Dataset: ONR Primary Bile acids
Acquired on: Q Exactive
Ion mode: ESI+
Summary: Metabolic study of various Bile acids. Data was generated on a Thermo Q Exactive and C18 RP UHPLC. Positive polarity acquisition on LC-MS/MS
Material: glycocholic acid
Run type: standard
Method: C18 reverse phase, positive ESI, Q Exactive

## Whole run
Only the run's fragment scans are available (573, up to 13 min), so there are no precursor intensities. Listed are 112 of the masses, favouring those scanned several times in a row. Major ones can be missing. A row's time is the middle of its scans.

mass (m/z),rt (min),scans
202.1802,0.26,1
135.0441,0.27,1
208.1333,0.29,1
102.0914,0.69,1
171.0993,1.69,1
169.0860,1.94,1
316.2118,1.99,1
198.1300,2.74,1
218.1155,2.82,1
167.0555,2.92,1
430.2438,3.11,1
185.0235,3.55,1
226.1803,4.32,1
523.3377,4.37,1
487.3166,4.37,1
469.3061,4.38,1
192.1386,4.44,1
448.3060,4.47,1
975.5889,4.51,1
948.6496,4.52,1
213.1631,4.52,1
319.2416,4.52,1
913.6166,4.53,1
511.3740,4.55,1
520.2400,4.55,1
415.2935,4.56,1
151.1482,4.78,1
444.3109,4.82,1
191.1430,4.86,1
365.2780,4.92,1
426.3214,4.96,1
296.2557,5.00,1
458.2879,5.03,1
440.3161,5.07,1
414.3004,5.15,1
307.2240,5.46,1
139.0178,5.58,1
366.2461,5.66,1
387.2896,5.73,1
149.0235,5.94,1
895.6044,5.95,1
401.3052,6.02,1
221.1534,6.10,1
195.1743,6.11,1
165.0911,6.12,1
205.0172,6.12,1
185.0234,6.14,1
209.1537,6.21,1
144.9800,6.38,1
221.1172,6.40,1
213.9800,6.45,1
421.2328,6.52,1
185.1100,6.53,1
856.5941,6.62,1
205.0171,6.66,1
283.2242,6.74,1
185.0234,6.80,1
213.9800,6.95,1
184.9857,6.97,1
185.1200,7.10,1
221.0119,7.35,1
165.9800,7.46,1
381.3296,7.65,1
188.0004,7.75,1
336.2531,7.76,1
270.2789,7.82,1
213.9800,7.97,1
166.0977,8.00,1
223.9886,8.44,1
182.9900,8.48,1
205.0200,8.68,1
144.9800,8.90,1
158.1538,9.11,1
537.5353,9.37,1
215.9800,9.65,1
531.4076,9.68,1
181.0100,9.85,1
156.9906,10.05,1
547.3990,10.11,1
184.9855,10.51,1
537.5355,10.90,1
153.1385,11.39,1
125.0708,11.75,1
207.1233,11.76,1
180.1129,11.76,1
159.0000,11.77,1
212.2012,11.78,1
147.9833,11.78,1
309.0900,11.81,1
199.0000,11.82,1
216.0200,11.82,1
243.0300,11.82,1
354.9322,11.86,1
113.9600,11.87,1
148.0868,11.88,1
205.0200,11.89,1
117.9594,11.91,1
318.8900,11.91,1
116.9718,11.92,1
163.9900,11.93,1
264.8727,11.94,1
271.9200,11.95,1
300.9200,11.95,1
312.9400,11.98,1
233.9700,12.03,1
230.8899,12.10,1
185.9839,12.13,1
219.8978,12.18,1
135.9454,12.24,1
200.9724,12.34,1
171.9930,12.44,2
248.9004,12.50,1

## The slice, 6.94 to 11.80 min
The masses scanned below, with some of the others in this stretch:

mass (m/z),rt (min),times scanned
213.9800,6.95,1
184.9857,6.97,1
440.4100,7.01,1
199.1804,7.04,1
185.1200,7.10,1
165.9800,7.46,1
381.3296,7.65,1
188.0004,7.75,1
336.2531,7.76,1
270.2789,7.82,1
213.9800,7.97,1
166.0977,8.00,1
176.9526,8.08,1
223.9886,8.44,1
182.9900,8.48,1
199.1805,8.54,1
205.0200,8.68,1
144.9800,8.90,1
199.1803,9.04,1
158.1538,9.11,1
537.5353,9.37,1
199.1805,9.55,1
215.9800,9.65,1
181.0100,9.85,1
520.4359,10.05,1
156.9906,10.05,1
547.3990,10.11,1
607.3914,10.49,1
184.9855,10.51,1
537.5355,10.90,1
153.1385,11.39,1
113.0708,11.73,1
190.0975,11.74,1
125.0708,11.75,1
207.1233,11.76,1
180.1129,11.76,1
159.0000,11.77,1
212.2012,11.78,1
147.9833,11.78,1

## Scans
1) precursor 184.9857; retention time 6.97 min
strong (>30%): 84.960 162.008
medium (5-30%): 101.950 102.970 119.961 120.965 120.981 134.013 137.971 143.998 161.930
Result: Likely inorganic or metal-containing ion. (p = 0.80)

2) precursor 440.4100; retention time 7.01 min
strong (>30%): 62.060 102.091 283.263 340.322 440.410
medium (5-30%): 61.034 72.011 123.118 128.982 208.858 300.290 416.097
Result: Likely formula C27H53NO3 ([M+H]+, ion C27H54NO3+). (p = 0.95).
Peaks: 440.410: precursor | 340.322: C21H42NO2+ | 300.290: C18H38NO2+ | 283.263: C18H35O2+ | 123.118: C9H15+ | 102.091: C5H12NO+ | 62.060: C2H8NO+
Structure candidates for C27H53NO3 [M+H]+, most likely first: CCCCCCCCCCCCCCCC(=O)OCCN1C(C)(C)CC(O)CC1(C)C (in silico): 0.20 | not listed: 0.80

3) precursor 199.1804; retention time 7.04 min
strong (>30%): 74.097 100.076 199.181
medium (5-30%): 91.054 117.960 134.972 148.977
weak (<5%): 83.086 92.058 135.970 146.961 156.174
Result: Likely formula C11H22N2O ([M+H]+, ion C11H23N2O+). (p = 0.96). Class: Organic carbonic acids and derivatives.
Peaks: 199.181: precursor | 156.174: C10H22N+ (HNCO lost) | 100.076: C5H10NO+ (C6H13N lost) | 91.054: C7H7+ | 83.086: C6H11+ | 74.097: C4H12N+
Structure candidates for C11H22N2O [M+H]+, most likely first: 3-cyclohexyl-1,1-diethylurea, CCN(CC)C(=O)NC1CCCCC1: 0.27 | not listed: 0.73

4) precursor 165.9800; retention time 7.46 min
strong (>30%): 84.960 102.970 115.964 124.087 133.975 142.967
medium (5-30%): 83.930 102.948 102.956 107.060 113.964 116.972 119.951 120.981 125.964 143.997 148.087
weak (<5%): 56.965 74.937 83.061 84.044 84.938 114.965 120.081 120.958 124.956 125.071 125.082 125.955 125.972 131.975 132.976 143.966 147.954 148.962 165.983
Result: Likely inorganic or metal-containing ion. (p = 0.80)

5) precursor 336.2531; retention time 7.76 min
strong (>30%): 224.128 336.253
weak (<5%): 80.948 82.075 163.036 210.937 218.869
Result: Tentative composition C20H34NO3+. (p = 0.85).
Peaks: 336.253: precursor | 224.128: C12H18NO3+

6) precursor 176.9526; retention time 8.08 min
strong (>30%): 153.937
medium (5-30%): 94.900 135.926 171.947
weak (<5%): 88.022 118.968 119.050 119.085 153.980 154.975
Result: Likely inorganic or metal-containing ion. (p = 0.80)

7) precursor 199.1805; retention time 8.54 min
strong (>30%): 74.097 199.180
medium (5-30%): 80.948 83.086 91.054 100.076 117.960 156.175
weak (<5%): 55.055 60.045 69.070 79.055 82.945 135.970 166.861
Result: Likely formula C11H22N2O ([M+H]+, ion C11H23N2O+). (p = 0.97).
Peaks: 199.180: precursor | 156.175: C10H22N+ (HNCO lost) | 100.076: C5H10NO+ (C6H13N lost) | 91.054: C7H7+ | 83.086: C6H11+ | 74.097: C4H12N+
Structure candidates for C11H22N2O [M+H]+, most likely first: 3-cyclohexyl-1,1-diethylurea, CCN(CC)C(=O)NC1CCCCC1: 0.27 | not listed: 0.73

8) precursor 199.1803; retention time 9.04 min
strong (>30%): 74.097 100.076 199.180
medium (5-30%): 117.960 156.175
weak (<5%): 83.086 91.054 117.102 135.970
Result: Likely formula C11H22N2O ([M+H]+, ion C11H23N2O+). (p = 0.93).
Peaks: 199.180: precursor | 156.175: C10H22N+ (HNCO lost) | 100.076: C5H10NO+ (C6H13N lost) | 83.086: C6H11+ | 74.097: C4H12N+
Structure candidates for C11H22N2O [M+H]+, most likely first: 3-cyclohexyl-1,1-diethylurea, CCN(CC)C(=O)NC1CCCCC1: 0.20 | not listed: 0.80

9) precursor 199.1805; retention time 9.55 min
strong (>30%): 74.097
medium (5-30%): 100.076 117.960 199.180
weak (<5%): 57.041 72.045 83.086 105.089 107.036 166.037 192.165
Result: Likely formula C11H22N2O ([M+H]+, ion C11H23N2O+). (p = 0.94).
Peaks: 199.180: precursor | 100.076: C5H10NO+ (C6H13N lost) | 83.086: C6H11+ | 74.097: C4H12N+
Structure candidates for C11H22N2O [M+H]+, most likely first: 3-cyclohexyl-1,1-diethylurea, CCN(CC)C(=O)NC1CCCCC1: 0.20 | not listed: 0.80

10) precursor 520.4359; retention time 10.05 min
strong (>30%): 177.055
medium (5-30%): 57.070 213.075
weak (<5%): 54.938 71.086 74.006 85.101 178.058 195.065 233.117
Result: Likely formula C32H54O4 ([M+NH4]+, ion C32H58NO4+). (p = 0.97).
Peaks: 233.117: C14H17O3+ | 195.065: C10H11O4+ | 177.055: C10H9O3+ | 57.070: C4H9+

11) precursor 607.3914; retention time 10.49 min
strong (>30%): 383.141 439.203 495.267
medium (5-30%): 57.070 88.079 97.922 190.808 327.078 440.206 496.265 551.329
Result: Likely formula C38H55O4P ([M+H]+, ion C38H56O4P+). (p = 0.95).
Peaks: 551.329: C34H48O4P+ (C4H8 lost) | 495.267: C30H40O4P+ | 439.203: C26H32O4P+ | 383.141: C22H24O4P+ | 327.078: C18H16O4P+ | 57.070: C4H9+
Structure candidates for C38H55O4P [M+H]+, most likely first: CC(C)(C)c1ccc(OP(=O)(Oc2ccc(C(C)(C)C)cc2C(C)(C)C)Oc2ccc(C(C)(C)C)cc2C(C)(C)C)cc1 (in silico): 0.15 | (2-tert-butylphenyl) bis(2,4-ditert-butylphenyl) phosphate, CC(C)(C)c1ccc(OP(=O)(Oc2ccccc2C(C)(C)C)Oc2ccc(C(C)(C)C)cc2C(C)(C)C)c(C(C)(C)C)c1: 0.14 | not listed: 0.71

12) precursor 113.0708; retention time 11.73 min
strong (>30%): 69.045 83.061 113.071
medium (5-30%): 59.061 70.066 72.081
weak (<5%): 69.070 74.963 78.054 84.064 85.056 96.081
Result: Composition C5H9N2O+; not identified further. (p = 1.00).
Peaks: 113.071: precursor | 83.061: C4H7N2+ (CH2O lost) | 70.066: C4H8N+ (HNCO lost) | 69.045: C3H5N2+ (C2H4O lost) | 59.061: C2H7N2+ (C3H2O lost)
Structure candidates for C5H8N2O [M+H]+, most likely first: OCCn1ccnc1: 0.14 | not listed: 0.86

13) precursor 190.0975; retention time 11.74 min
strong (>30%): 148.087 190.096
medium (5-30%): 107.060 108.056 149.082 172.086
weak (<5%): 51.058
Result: Tentative composition C10H12N3O+. (p = 0.83).
Peaks: 190.096: precursor | 172.086: C10H10N3+ (H2O lost) | 148.087: C8H10N3+ (C2H2O lost) | 108.056: C5H6N3+ (C5H6O lost) | 107.060: C6H7N2+ (C4H5NO lost)

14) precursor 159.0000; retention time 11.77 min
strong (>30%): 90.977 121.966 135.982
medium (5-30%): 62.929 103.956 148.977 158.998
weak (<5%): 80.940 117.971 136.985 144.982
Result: Likely inorganic or metal-containing ion. (p = 0.80)

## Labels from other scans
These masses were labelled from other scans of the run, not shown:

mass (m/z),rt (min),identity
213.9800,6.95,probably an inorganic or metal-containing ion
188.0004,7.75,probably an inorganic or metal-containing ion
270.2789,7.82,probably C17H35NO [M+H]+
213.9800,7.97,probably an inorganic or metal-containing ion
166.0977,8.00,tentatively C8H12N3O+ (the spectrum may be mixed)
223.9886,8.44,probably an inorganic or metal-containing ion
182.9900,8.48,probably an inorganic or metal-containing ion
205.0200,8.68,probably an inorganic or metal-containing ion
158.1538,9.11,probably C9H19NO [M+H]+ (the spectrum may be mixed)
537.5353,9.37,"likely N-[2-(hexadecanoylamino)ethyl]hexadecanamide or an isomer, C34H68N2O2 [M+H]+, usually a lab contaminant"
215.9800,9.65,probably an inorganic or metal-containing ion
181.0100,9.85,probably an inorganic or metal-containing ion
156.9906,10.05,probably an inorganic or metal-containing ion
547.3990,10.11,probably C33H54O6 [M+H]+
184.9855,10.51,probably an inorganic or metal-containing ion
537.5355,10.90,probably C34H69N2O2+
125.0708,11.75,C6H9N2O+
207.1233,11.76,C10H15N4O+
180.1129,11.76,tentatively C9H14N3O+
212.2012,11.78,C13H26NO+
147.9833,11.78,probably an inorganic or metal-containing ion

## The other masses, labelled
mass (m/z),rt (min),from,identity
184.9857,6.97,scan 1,probably an inorganic or metal-containing ion
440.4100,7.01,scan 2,probably C27H53NO3 [M+H]+
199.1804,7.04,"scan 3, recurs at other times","probably C11H22N2O [M+H]+ (perhaps background, or a peak's tail)"
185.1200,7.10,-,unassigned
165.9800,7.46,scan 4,probably an inorganic or metal-containing ion
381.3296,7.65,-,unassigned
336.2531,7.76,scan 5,tentatively C20H34NO3+
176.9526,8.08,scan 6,probably an inorganic or metal-containing ion
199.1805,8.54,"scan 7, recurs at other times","probably C11H22N2O [M+H]+ (perhaps background, or a peak's tail)"
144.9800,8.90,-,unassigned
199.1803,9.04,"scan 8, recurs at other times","probably C11H22N2O [M+H]+ (perhaps background, or a peak's tail)"
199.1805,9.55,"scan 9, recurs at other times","probably C11H22N2O [M+H]+ (perhaps background, or a peak's tail)"
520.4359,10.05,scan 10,probably C32H54O4 [M+NH4]+
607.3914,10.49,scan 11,probably C38H55O4P [M+H]+
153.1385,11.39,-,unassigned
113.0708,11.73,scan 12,C5H9N2O+
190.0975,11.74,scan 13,tentatively C10H12N3O+
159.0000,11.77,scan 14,probably an inorganic or metal-containing ion